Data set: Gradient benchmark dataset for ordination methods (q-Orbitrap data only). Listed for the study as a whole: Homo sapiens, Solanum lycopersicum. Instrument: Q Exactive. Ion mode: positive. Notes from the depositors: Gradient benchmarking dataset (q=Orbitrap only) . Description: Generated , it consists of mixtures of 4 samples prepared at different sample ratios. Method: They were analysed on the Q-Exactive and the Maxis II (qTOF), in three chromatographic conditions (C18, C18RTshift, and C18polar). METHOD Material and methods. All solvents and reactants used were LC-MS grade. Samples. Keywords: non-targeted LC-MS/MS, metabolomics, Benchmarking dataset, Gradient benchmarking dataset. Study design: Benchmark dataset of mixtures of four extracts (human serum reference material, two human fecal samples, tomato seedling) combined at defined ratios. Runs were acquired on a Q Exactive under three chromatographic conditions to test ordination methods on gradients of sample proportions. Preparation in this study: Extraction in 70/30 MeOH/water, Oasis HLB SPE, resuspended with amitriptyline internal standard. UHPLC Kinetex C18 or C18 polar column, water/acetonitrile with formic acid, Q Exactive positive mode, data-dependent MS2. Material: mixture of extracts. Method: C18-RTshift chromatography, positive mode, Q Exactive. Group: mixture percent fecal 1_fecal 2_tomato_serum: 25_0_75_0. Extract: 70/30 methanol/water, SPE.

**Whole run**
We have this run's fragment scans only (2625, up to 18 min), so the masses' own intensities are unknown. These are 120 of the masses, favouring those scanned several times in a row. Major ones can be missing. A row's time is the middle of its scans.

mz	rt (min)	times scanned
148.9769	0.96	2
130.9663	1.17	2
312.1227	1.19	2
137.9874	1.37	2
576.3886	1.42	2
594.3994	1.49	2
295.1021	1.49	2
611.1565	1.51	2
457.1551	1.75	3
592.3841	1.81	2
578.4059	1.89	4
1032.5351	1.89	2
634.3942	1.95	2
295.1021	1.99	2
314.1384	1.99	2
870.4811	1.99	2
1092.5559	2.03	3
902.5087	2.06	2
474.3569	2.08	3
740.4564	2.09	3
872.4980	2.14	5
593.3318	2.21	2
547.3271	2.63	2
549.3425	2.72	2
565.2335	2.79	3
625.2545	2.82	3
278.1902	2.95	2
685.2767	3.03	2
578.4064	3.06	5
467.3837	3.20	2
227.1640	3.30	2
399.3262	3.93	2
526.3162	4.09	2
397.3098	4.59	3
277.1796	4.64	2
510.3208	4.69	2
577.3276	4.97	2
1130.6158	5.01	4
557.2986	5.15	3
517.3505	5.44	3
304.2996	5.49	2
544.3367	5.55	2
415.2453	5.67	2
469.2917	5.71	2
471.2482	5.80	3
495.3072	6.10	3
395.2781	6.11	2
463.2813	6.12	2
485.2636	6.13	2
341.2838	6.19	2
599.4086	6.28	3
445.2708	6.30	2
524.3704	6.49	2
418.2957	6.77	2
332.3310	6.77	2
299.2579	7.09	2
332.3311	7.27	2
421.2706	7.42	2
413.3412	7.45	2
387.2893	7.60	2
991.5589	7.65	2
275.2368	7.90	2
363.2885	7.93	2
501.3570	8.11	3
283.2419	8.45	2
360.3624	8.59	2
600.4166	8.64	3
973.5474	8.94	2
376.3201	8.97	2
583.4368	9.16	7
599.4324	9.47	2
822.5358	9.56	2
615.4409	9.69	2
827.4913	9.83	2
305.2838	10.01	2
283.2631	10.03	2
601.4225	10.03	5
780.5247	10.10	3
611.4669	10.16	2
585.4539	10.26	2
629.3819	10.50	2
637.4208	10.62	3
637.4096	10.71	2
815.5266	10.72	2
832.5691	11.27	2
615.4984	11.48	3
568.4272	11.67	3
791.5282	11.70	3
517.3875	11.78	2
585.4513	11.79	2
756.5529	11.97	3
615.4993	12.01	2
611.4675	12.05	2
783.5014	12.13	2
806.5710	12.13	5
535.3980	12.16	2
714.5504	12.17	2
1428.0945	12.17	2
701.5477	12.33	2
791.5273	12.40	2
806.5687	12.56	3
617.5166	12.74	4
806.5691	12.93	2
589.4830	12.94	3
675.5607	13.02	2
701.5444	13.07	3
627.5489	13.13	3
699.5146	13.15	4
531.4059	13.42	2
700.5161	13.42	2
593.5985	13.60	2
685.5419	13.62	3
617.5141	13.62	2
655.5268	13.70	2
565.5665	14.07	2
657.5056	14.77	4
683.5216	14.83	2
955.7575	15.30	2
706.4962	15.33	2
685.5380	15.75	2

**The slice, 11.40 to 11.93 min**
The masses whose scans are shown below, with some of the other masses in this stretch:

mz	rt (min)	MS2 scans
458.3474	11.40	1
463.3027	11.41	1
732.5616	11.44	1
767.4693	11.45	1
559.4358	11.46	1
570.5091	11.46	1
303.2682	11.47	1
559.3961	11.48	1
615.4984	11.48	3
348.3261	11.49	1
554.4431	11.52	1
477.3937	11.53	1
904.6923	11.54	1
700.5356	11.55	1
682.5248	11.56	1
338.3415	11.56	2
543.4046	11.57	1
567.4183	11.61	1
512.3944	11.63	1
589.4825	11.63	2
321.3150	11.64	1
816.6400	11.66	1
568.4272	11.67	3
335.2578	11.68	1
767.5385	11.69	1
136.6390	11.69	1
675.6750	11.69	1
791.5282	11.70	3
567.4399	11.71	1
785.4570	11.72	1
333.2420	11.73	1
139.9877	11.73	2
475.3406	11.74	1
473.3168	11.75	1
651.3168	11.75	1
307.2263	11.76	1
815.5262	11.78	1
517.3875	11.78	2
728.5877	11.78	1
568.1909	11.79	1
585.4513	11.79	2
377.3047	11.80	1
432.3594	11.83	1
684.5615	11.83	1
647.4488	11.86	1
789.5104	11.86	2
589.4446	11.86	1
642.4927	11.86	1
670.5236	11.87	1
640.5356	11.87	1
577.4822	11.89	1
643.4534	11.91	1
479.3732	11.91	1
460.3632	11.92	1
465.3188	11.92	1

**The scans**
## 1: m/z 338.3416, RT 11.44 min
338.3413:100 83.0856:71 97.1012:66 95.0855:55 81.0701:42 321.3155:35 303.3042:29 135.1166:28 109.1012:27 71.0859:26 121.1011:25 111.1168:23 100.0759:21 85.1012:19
C22H44NO+; most likely C22H43NO as [M+H]+. No structure assigned. Estimated probability 0.96.
Peaks:
m/z 71.0859 C5H11+
m/z 81.0701 C6H9+
m/z 83.0856 C6H11+
m/z 85.1012 C6H13+
m/z 95.0855 C7H11+
m/z 97.1012 C7H13+
m/z 100.0759 C5H10NO+
m/z 109.1012 C8H13+
m/z 111.1168 C8H15+
m/z 303.3042 C22H39+ (H2O + NH3 lost)
m/z 321.3155 C22H41O+ (NH3 lost)
m/z 338.3413 C22H44NO+ precursor

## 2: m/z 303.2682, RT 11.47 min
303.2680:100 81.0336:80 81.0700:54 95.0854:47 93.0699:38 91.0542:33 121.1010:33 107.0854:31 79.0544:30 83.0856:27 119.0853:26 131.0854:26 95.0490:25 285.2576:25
Ion formula C21H35O+; adduct and structure open. Estimated probability 1.00.
Peaks:
m/z 79.0544 C6H7+
m/z 81.0336 C5H5O+
m/z 81.0700 C6H9+
m/z 83.0856 C6H11+
m/z 91.0542 C7H7+
m/z 93.0699 C7H9+
m/z 95.0490 C6H7O+
m/z 95.0854 C7H11+
m/z 107.0854 C8H11+
m/z 119.0853 C9H11+
m/z 131.0854 C10H11+
m/z 285.2576 C21H33+ (H2O lost)
m/z 303.2680 C21H35O+ precursor
Possible structures for C21H34O [M+H]+ (probability):
2-[(8Z,11Z)-heptadeca-8,11-dienyl]furan, CCCCCC=CCC=CCCCCCCCc1ccco1: 11%
other: 89%

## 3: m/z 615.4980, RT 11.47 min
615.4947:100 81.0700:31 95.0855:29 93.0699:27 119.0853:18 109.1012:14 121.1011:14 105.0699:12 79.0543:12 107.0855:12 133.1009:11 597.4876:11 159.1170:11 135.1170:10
C39H67O5+; most likely C39H66O5 as [M+H]+. No structure assigned. Estimated probability 0.91.
Peaks:
m/z 79.0543 C6H7+
m/z 81.0700 C6H9+
m/z 93.0699 C7H9+
m/z 95.0855 C7H11+
m/z 105.0699 C8H9+
m/z 107.0855 C8H11+
m/z 109.1012 C8H13+
m/z 119.0853 C9H11+
m/z 159.1170 C12H15+
m/z 597.4876 C39H65O4+ (H2O lost)
m/z 615.4947 C39H67O5+ precursor

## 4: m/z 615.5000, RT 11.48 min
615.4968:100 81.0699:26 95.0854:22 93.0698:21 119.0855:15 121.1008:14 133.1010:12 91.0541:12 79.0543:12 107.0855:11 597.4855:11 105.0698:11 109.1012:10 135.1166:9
C39H67O5+; most likely C39H66O5 as [M+H]+. No structure assigned. Estimated probability 0.93.
Peaks:
m/z 79.0543 C6H7+
m/z 81.0699 C6H9+
m/z 91.0541 C7H7+
m/z 93.0698 C7H9+
m/z 95.0854 C7H11+
m/z 105.0698 C8H9+
m/z 107.0855 C8H11+
m/z 109.1012 C8H13+
m/z 119.0855 C9H11+
m/z 597.4855 C39H65O4+ (H2O lost)
m/z 615.4968 C39H67O5+ precursor

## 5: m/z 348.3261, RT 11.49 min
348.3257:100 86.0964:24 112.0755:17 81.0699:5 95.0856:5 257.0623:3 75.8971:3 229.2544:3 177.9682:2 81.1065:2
Ion formula C23H42NO+; adduct and structure open. Estimated probability 1.00.
Peaks:
m/z 81.0699 C6H9+
m/z 86.0964 C5H12N+
m/z 95.0856 C7H11+
m/z 112.0755 C6H10NO+
m/z 348.3257 C23H42NO+ precursor

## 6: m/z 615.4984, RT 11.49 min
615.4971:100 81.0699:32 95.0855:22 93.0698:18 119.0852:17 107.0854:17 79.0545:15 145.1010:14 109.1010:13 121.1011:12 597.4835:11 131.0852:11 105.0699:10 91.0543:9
C39H67O5+; most likely C39H66O5 as [M+H]+. No structure assigned. Estimated probability 0.93.
Peaks:
m/z 79.0545 C6H7+
m/z 81.0699 C6H9+
m/z 91.0543 C7H7+
m/z 93.0698 C7H9+
m/z 95.0855 C7H11+
m/z 105.0699 C8H9+
m/z 107.0854 C8H11+
m/z 109.1010 C8H13+
m/z 119.0852 C9H11+
m/z 131.0852 C10H11+
m/z 145.1010 C11H13+
m/z 615.4971 C39H67O5+ precursor

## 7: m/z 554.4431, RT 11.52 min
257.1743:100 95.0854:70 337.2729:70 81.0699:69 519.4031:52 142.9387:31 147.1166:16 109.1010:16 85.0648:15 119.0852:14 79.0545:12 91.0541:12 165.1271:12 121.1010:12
Tentative composition C32H60NO6+.
Peaks:
m/z 79.0545 C6H7+
m/z 81.0699 C6H9+
m/z 85.0648 C5H9O+
m/z 91.0541 C7H7+
m/z 95.0854 C7H11+
m/z 109.1010 C8H13+
m/z 119.0852 C9H11+
m/z 165.1271 C11H17O+
m/z 257.1743 C14H25O4+
m/z 337.2729 C21H37O3+
m/z 519.4031 C32H55O5+ (H2O + NH3 lost)

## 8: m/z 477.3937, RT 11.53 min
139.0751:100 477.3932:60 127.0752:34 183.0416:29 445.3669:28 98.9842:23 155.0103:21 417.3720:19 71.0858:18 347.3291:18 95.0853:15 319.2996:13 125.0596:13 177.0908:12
Ion formula C30H53O4+; adduct and structure open. Estimated probability 0.98.
Peaks:
m/z 71.0858 C5H11+
m/z 95.0853 C7H11+
m/z 125.0596 C7H9O2+
m/z 127.0752 C7H11O2+
m/z 139.0751 C8H11O2+
m/z 177.0908 C11H13O2+
m/z 319.2996 C22H39O+
m/z 417.3720 C28H49O2+ (C2H4O2 lost)
m/z 445.3669 C29H49O3+ (CH4O lost)
m/z 477.3932 C30H53O4+ precursor

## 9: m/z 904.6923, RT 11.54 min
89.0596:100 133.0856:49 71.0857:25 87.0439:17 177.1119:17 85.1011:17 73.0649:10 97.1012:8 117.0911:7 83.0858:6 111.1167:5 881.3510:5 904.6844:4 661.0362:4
C46H98NO15+; most likely C46H94O15 as [M+NH4]+. No structure assigned. Estimated probability 0.93.
Peaks:
m/z 71.0857 C5H11+
m/z 73.0649 C4H9O+
m/z 83.0858 C6H11+
m/z 85.1011 C6H13+
m/z 87.0439 C4H7O2+
m/z 89.0596 C4H9O2+
m/z 97.1012 C7H13+
m/z 111.1167 C8H15+
m/z 117.0911 C6H13O2+
m/z 177.1119 C8H17O4+
m/z 904.6844 C46H98NO15+ precursor
Possible structures for C46H94O15 [M+NH4]+ (probability):
CCCCCCCCCCCCCCCCCCOCCOCCOCCOCCOCCOCCOCCOCCOCCOCCOCCOCCOCCOCCO: 49%
other: 51%

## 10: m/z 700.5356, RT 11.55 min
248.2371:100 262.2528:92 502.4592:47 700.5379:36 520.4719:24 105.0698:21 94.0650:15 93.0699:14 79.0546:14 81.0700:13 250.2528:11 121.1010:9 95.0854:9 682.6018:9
Likely the lipid HexCer 33:2;O3 (C39H73NO9, [M+H]+). Estimated probability 0.90.
Peaks:
m/z 79.0546 C6H7+
m/z 81.0700 C6H9+
m/z 93.0699 C7H9+
m/z 94.0650 C6H8N+
m/z 95.0854 C7H11+
m/z 105.0698 C8H9+
m/z 248.2371 C17H30N+
m/z 250.2528 C17H32N+
m/z 262.2528 C18H32N+
m/z 520.4719 C33H62NO3+
m/z 700.5379 C39H74NO9+ precursor

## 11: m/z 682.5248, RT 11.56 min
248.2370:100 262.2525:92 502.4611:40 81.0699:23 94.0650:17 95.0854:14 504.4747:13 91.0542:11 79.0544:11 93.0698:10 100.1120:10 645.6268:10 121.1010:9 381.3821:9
Elutes with scan 10, and the two masses fit one molecule, C39H73NO9, as [M+H]+ there and [M+H-H2O]+ here. Going by this scan only: Lipid HexCer 33:3;O2 (C39H71NO8, [M+H]+); chains and positions are not fixed. Estimated probability 0.93.
Peaks:
m/z 79.0544 C6H7+
m/z 81.0699 C6H9+
m/z 91.0542 C7H7+
m/z 93.0698 C7H9+
m/z 94.0650 C6H8N+
m/z 95.0854 C7H11+
m/z 100.1120 C6H14N+
m/z 248.2370 C17H30N+
m/z 262.2525 C18H32N+
m/z 502.4611 C33H60NO2+

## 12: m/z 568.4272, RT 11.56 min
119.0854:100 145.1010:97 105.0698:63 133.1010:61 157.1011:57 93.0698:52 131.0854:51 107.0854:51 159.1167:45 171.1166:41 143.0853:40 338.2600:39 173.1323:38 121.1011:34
By mass alone: 173.1323 C13H17+, 171.1166 C13H15+, 159.1167 C12H15+, 157.1011 C12H13+, 145.1010 C11H13+, 143.0853 C11H11+, 131.0854 C10H11+, 119.0854 C9H11+, 107.0854 C8H11+, 105.0698 C8H9+, 93.0698 C7H9+. Ranked ion formulas (unconfirmed): C36H59NO2P+, score 0.19.

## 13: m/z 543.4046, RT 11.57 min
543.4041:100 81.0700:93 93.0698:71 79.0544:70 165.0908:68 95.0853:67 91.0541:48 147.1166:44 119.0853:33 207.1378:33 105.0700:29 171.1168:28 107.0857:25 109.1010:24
Ion formula C34H55O5+; adduct and structure open. Estimated probability 0.93.
Peaks:
m/z 79.0544 C6H7+
m/z 81.0700 C6H9+
m/z 91.0541 C7H7+
m/z 93.0698 C7H9+
m/z 95.0853 C7H11+
m/z 105.0700 C8H9+
m/z 107.0857 C8H11+
m/z 109.1010 C8H13+
m/z 119.0853 C9H11+
m/z 165.0908 C10H13O2+
m/z 171.1168 C13H15+
m/z 207.1378 C13H19O2+
m/z 543.4041 C34H55O5+ precursor

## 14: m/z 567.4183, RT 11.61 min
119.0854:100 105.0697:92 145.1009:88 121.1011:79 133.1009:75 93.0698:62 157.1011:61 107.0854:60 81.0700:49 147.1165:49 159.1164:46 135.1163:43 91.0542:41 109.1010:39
Ion formula C40H55O2+; adduct and structure open. Estimated probability 1.00. Likely class: Prenol lipids.
Peaks:
m/z 81.0700 C6H9+
m/z 91.0542 C7H7+
m/z 93.0698 C7H9+
m/z 105.0697 C8H9+
m/z 107.0854 C8H11+
m/z 109.1010 C8H13+
m/z 119.0854 C9H11+
m/z 145.1009 C11H13+
m/z 157.1011 C12H13+
m/z 159.1164 C12H15+

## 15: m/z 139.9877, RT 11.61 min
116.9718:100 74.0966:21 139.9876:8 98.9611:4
Likely inorganic or metal-containing ion. A better scan would help confirm this. Estimated probability 0.78.

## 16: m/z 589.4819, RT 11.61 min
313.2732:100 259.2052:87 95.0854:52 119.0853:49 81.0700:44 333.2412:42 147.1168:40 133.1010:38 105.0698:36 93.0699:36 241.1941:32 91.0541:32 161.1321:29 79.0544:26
C37H65O5+; most likely C37H64O5 as [M+H]+. No structure assigned. Estimated probability 0.91.
Peaks:
m/z 79.0544 C6H7+
m/z 81.0700 C6H9+
m/z 91.0541 C7H7+
m/z 93.0699 C7H9+
m/z 95.0854 C7H11+
m/z 105.0698 C8H9+
m/z 119.0853 C9H11+
m/z 161.1321 C12H17+
m/z 241.1941 C18H25+
m/z 259.2052 C18H27O+
m/z 313.2732 C19H37O3+
m/z 333.2412 C21H33O3+

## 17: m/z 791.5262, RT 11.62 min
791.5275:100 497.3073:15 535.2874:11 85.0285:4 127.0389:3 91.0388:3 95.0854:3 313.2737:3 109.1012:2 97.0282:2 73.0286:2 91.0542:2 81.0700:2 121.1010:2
Tentative composition C43H76NaO11+. Estimated probability 0.68.
Peaks:
m/z 73.0286 C3H5O2+
m/z 81.0700 C6H9+
m/z 85.0285 C4H5O2+
m/z 91.0388 C3H7O3+
m/z 91.0542 C7H7+
m/z 95.0854 C7H11+
m/z 97.0282 C5H5O2+
m/z 109.1012 C8H13+
m/z 127.0389 C6H7O3+
m/z 313.2737 C19H37O3+
m/z 497.3073 C25H46NaO8+
m/z 535.2874 C27H44NaO9+
m/z 791.5275 C43H76NaO11+ precursor

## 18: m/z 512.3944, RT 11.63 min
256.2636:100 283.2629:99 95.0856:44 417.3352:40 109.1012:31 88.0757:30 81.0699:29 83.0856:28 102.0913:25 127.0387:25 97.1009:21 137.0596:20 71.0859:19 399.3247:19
Tentative composition C29H54NO6+. Estimated probability 0.89.
Peaks:
m/z 71.0859 C5H11+
m/z 81.0699 C6H9+
m/z 83.0856 C6H11+
m/z 95.0856 C7H11+
m/z 97.1009 C7H13+
m/z 109.1012 C8H13+
m/z 127.0387 C6H7O3+
m/z 137.0596 C8H9O2+
m/z 256.2636 C16H34NO+
m/z 283.2629 C18H35O2+
m/z 399.3247 C27H43O2+
m/z 417.3352 C27H45O3+

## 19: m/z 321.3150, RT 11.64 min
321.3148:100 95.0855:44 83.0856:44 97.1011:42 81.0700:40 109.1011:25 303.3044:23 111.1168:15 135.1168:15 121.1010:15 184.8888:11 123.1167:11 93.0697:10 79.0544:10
Ion formula C22H41O+; adduct and structure open. Estimated probability 1.00.
Peaks:
m/z 79.0544 C6H7+
m/z 81.0700 C6H9+
m/z 83.0856 C6H11+
m/z 93.0697 C7H9+
m/z 95.0855 C7H11+
m/z 97.1011 C7H13+
m/z 109.1011 C8H13+
m/z 111.1168 C8H15+
m/z 303.3044 C22H39+ (H2O lost)
m/z 321.3148 C22H41O+ precursor

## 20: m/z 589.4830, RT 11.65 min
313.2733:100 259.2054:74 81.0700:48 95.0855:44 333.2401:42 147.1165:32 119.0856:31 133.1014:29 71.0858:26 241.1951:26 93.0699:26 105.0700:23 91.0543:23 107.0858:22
C37H65O5+; most likely C37H64O5 as [M+H]+. No structure assigned. Estimated probability 0.91.
Peaks:
m/z 71.0858 C5H11+
m/z 81.0700 C6H9+
m/z 91.0543 C7H7+
m/z 93.0699 C7H9+
m/z 95.0855 C7H11+
m/z 105.0700 C8H9+
m/z 107.0858 C8H11+
m/z 119.0856 C9H11+
m/z 241.1951 C18H25+
m/z 259.2054 C18H27O+
m/z 313.2733 C19H37O3+

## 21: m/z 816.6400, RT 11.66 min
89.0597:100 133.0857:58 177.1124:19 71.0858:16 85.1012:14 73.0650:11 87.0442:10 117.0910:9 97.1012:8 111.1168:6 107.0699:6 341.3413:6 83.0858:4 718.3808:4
C42H90NO13+; most likely C42H86O13 as [M+NH4]+. No structure assigned. Estimated probability 0.94.
Peaks:
m/z 71.0858 C5H11+
m/z 73.0650 C4H9O+
m/z 83.0858 C6H11+
m/z 85.1012 C6H13+
m/z 87.0442 C4H7O2+
m/z 89.0597 C4H9O2+
m/z 97.1012 C7H13+
m/z 107.0699 C4H11O3+
m/z 111.1168 C8H15+
m/z 117.0910 C6H13O2+
m/z 177.1124 C8H17O4+
m/z 341.3413 C22H45O2+
Possible structures for C42H86O13 [M+NH4]+ (probability):
CCCCCCCCCCCCCCCCCCOCCOCCOCCOCCOCCOCCOCCOCCOCCOCCOCCOCCO: 49%
other: 51%

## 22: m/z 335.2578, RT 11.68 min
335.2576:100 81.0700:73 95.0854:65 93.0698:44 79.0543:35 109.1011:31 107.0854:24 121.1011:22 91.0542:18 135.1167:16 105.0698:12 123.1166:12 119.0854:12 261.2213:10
Ion formula C21H35O3+; adduct and structure open. May be an in-source fragment. Estimated probability 1.00.
Peaks:
m/z 79.0543 C6H7+
m/z 81.0700 C6H9+
m/z 91.0542 C7H7+
m/z 93.0698 C7H9+
m/z 95.0854 C7H11+
m/z 105.0698 C8H9+
m/z 107.0854 C8H11+
m/z 109.1011 C8H13+
m/z 119.0854 C9H11+
m/z 261.2213 C18H29O+ (C3H6O2 lost)
m/z 335.2576 C21H35O3+ precursor

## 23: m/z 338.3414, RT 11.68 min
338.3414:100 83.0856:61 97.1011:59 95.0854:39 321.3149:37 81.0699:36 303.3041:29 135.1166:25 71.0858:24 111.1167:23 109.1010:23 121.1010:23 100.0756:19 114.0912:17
Ion formula C22H44NO+; adduct and structure open. Estimated probability 1.00.
Peaks:
m/z 71.0858 C5H11+
m/z 81.0699 C6H9+
m/z 83.0856 C6H11+
m/z 95.0854 C7H11+
m/z 97.1011 C7H13+
m/z 100.0756 C5H10NO+
m/z 109.1010 C8H13+
m/z 111.1167 C8H15+
m/z 114.0912 C6H12NO+
m/z 303.3041 C22H39+ (H2O + NH3 lost)
m/z 321.3149 C22H41O+ (NH3 lost)
m/z 338.3414 C22H44NO+ precursor

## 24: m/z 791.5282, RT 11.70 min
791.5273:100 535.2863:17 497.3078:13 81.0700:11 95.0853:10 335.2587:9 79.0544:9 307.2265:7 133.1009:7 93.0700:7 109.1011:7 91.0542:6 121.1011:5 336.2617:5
Tentative composition C45H75O11+. A better scan would help confirm this. Estimated probability 0.69.
Peaks:
m/z 79.0544 C6H7+
m/z 81.0700 C6H9+
m/z 91.0542 C7H7+
m/z 93.0700 C7H9+
m/z 95.0853 C7H11+
m/z 109.1011 C8H13+
m/z 307.2265 C19H31O3+
m/z 335.2587 C21H35O3+
m/z 791.5273 C45H75O11+ precursor
Possible structures for C45H74O11 [M+H]+ (probability):
oligomycin A, CCC1C=CC=CCC(C)C(O)C(C)(O)C(=O)C(C)C(O)C(C)C(=O)C(C)C(O)C(C)C=CC(=O)OC2C(C)C(CC1)OC1(CCC(C)C(CC(C)O)O1)C2C: 20%
CCC1C=CC=CCC(C)C(O)C(C)(O)C(=O)C(C)C(O)C(C)C(=O)C(C)C(O)C(C)C=CC(=O)OC2C(C)C(CC1)OC1(CCCC(CC(C)O)O1)C2CC: 3%
21-hydroxy oligomycin C, CCC1C=CC=CCC(C)C(O)C(C)C(=O)C(C)C(O)C(C)C(=O)C(C)C(O)C(C)C=CC(=O)OC2C(C)C(CC1O)OC1(CCC(C)C(CC(C)O)O1)C2C: 3%
other: 74%

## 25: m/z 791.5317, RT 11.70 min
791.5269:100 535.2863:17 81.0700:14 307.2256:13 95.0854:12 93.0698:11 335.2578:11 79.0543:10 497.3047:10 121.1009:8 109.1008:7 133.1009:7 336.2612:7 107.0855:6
Tentative composition C45H75O11+. A better scan would help confirm this. Estimated probability 0.69.
Peaks:
m/z 79.0543 C6H7+
m/z 81.0700 C6H9+
m/z 93.0698 C7H9+
m/z 95.0854 C7H11+
m/z 107.0855 C8H11+
m/z 109.1008 C8H13+
m/z 307.2256 C19H31O3+
m/z 335.2578 C21H35O3+
m/z 791.5269 C45H75O11+ precursor
Possible structures for C45H74O11 [M+H]+ (probability):
oligomycin A, CCC1C=CC=CCC(C)C(O)C(C)(O)C(=O)C(C)C(O)C(C)C(=O)C(C)C(O)C(C)C=CC(=O)OC2C(C)C(CC1)OC1(CCC(C)C(CC(C)O)O1)C2C: 20%
CCC1C=CC=CCC(C)C(O)C(C)(O)C(=O)C(C)C(O)C(C)C(=O)C(C)C(O)C(C)C=CC(=O)OC2C(C)C(CC1)OC1(CCCC(CC(C)O)O1)C2CC: 3%
21-hydroxy oligomycin C, CCC1C=CC=CCC(C)C(O)C(C)C(=O)C(C)C(O)C(C)C(=O)C(C)C(O)C(C)C=CC(=O)OC2C(C)C(CC1O)OC1(CCC(C)C(CC(C)O)O1)C2C: 3%
other: 74%

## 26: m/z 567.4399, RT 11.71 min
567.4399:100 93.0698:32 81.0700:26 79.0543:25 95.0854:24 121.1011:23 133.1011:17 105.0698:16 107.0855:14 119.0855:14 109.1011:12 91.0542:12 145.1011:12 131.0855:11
Ion formula C37H59O4+; adduct and structure open. Estimated probability 0.99.
Peaks:
m/z 79.0543 C6H7+
m/z 81.0700 C6H9+
m/z 91.0542 C7H7+
m/z 93.0698 C7H9+
m/z 95.0854 C7H11+
m/z 105.0698 C8H9+
m/z 107.0855 C8H11+
m/z 109.1011 C8H13+
m/z 119.0855 C9H11+
m/z 131.0855 C10H11+
m/z 145.1011 C11H13+
m/z 567.4399 C37H59O4+ precursor

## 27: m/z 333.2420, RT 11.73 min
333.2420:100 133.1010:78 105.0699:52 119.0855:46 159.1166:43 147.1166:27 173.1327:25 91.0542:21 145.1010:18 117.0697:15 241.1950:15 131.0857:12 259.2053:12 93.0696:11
Ion formula C21H33O3+; adduct and structure open. Estimated probability 0.99.
Peaks:
m/z 91.0542 C7H7+
m/z 93.0696 C7H9+
m/z 105.0699 C8H9+
m/z 117.0697 C9H9+
m/z 119.0855 C9H11+
m/z 131.0857 C10H11+
m/z 145.1010 C11H13+
m/z 159.1166 C12H15+
m/z 173.1327 C13H17+
m/z 241.1950 C18H25+ (C3H8O3 lost)
m/z 259.2053 C18H27O+ (C3H6O2 lost)
m/z 333.2420 C21H33O3+ precursor

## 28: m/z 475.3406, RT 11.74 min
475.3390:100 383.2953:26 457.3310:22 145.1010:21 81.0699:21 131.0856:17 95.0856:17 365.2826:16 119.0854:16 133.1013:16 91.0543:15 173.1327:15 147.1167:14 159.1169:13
Ion formula C29H47O5+; adduct and structure open. Estimated probability 0.90.
Peaks:
m/z 81.0699 C6H9+
m/z 91.0543 C7H7+
m/z 95.0856 C7H11+
m/z 119.0854 C9H11+
m/z 131.0856 C10H11+
m/z 145.1010 C11H13+
m/z 159.1169 C12H15+
m/z 173.1327 C13H17+
m/z 365.2826 C26H37O+
m/z 383.2953 C26H39O2+ (C3H8O3 lost)
m/z 457.3310 C29H45O4+ (H2O lost)
m/z 475.3390 C29H47O5+ precursor

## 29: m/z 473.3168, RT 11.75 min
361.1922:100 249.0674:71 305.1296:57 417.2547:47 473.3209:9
C29H46O3P+; most likely C29H45O3P as [M+H]+. No structure assigned. Estimated probability 0.92.
Peaks:
m/z 249.0674 C13H14O3P+
m/z 305.1296 C17H22O3P+
m/z 361.1922 C21H30O3P+
m/z 417.2547 C25H38O3P+ (C4H8 lost)
m/z 473.3209 C29H46O3P+ precursor
Possible structures for C29H45O3P [M+H]+ (probability):
CC(C)(C)c1ccc(OP(C)(=O)Oc2ccc(C(C)(C)C)cc2C(C)(C)C)c(C(C)(C)C)c1: 25%
bis(2,4-ditert-butylphenyl) methyl phosphite, COP(Oc1ccc(C(C)(C)C)cc1C(C)(C)C)Oc1ccc(C(C)(C)C)cc1C(C)(C)C: 14%
Cc1cc(C(C)(C)C)c(OP(O)Oc2ccc(C(C)(C)C)cc2C(C)(C)C)c(C(C)(C)C)c1: 11%
other: 50%

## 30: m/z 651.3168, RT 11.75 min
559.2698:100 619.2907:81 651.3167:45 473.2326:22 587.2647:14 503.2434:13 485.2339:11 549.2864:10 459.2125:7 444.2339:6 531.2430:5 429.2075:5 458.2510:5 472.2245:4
C38H43N4O6+; most likely C38H42N4O6 as [M+H]+. No structure assigned. Estimated probability 0.96.
Peaks:
m/z 429.2075 C29H25N4+
m/z 485.2339 C32H29N4O+
m/z 549.2864 C34H37N4O3+
m/z 559.2698 C35H35N4O3+ (C3H8O3 lost)
m/z 587.2647 C36H35N4O4+
m/z 619.2907 C37H39N4O5+ (CH4O lost)
m/z 651.3167 C38H43N4O6+ precursor

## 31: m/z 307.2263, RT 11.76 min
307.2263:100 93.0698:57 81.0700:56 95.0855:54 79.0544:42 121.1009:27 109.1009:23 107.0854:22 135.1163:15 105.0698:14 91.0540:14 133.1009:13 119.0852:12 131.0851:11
Ion formula C19H31O3+; adduct and structure open. Estimated probability 1.00.
Peaks:
m/z 79.0544 C6H7+
m/z 81.0700 C6H9+
m/z 91.0540 C7H7+
m/z 93.0698 C7H9+
m/z 95.0855 C7H11+
m/z 105.0698 C8H9+
m/z 107.0854 C8H11+
m/z 109.1009 C8H13+
m/z 119.0852 C9H11+
m/z 131.0851 C10H11+
m/z 307.2263 C19H31O3+ precursor

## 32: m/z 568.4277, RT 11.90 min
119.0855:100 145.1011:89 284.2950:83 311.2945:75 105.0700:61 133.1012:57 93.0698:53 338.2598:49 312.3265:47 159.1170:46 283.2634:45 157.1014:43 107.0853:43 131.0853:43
By mass alone: 159.1170 C12H15+, 157.1014 C12H13+, 145.1011 C11H13+, 131.0853 C10H11+, 119.0855 C9H11+, 107.0853 C8H11+, 105.0700 C8H9+, 93.0698 C7H9+. Ranked ion formulas (unconfirmed): C36H59NO2P+, score 0.16.

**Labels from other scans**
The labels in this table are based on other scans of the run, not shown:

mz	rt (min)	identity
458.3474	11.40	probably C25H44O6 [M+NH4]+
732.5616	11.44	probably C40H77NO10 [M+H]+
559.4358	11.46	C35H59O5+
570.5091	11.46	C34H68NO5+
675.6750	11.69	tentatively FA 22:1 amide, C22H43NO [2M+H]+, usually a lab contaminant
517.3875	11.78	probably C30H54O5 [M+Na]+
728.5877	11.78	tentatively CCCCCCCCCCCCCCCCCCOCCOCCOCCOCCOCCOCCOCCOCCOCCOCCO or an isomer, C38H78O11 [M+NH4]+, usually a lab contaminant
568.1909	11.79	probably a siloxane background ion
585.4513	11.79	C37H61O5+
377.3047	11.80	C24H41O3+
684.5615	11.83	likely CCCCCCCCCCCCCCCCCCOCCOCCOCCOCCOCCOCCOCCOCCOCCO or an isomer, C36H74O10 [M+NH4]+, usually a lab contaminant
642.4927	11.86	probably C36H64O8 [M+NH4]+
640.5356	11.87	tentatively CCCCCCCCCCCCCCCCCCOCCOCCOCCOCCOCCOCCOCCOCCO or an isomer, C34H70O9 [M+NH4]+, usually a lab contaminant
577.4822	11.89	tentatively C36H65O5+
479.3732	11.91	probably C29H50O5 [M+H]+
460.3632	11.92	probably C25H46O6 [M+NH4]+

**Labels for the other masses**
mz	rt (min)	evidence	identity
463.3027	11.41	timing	probably [M+Na]+ of the molecule that gives 458.3474 (C25H44O6)
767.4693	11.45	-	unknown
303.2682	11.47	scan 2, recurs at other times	C21H35O+ (perhaps background, or a peak's tail)
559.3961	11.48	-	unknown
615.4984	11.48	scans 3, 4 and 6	probably C39H66O5 [M+H]+
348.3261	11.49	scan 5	C23H42NO+
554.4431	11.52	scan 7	tentatively C32H60NO6+
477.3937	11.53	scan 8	C30H53O4+
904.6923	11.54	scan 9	probably C46H94O15 [M+NH4]+
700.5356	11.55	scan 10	likely HexCer 33:2;O3, C39H73NO9 [M+H]+
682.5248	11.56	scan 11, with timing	HexCer 33:3;O2, C39H71NO8 [M+H]+, though it may just be [M+H-H2O]+ of the molecule that gives 700.5356 (likely HexCer 33:2;O3)
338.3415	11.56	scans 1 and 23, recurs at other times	probably C22H43NO [M+H]+ (perhaps background, or a peak's tail)
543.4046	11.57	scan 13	C34H55O5+
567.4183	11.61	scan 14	C40H55O2+
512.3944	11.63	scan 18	tentatively C29H54NO6+
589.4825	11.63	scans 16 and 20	probably C37H64O5 [M+H]+
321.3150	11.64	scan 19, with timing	probably [M+H-NH3]+ of the molecule that gives 675.6750 (tentatively FA 22:1 amide), usually a lab contaminant
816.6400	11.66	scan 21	probably C42H86O13 [M+NH4]+
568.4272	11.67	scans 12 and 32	unknown
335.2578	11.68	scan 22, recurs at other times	C21H35O3+ (perhaps background, or a peak's tail)
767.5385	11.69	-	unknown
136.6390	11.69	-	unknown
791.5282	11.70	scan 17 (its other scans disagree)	tentatively C43H76NaO11+
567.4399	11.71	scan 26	C37H59O4+
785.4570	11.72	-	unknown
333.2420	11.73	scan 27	C21H33O3+
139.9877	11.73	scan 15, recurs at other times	probably an inorganic or metal-containing ion (perhaps background, or a peak's tail)
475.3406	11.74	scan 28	C29H47O5+
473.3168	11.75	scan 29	probably C29H45O3P [M+H]+
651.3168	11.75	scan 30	probably C38H42N4O6 [M+H]+
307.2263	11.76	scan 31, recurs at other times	C19H31O3+ (perhaps background, or a peak's tail)
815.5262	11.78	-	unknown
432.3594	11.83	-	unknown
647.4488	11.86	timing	probably [M+Na]+ of the molecule that gives 642.4927 (C36H64O8)
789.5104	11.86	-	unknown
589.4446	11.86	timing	probably [M+H-2H2O]+ of the molecule that gives 642.4927 (C36H64O8)
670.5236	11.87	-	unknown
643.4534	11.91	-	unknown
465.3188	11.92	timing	probably [M+Na]+ of the molecule that gives 460.3632 (C25H46O6)

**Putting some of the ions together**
- At 11.40 min, 2 masses probably come from one molecule, C25H44O6: 458.3474 [M+NH4]+ and 463.3027 [M+Na]+.
- At 11.69 min, 2 masses probably come from one molecule, tentatively FA 22:1 amide (C22H43NO), usually a lab contaminant: 675.6750 [2M+H]+ and 321.3150 [M+H-NH3]+.
- At 11.86 min, 3 masses probably come from one molecule, C36H64O8: 642.4927 [M+NH4]+, 647.4488 [M+Na]+ and 589.4446 [M+H-2H2O]+.
- At 11.92 min, 2 masses probably come from one molecule, C25H46O6: 460.3632 [M+NH4]+ and 465.3188 [M+Na]+.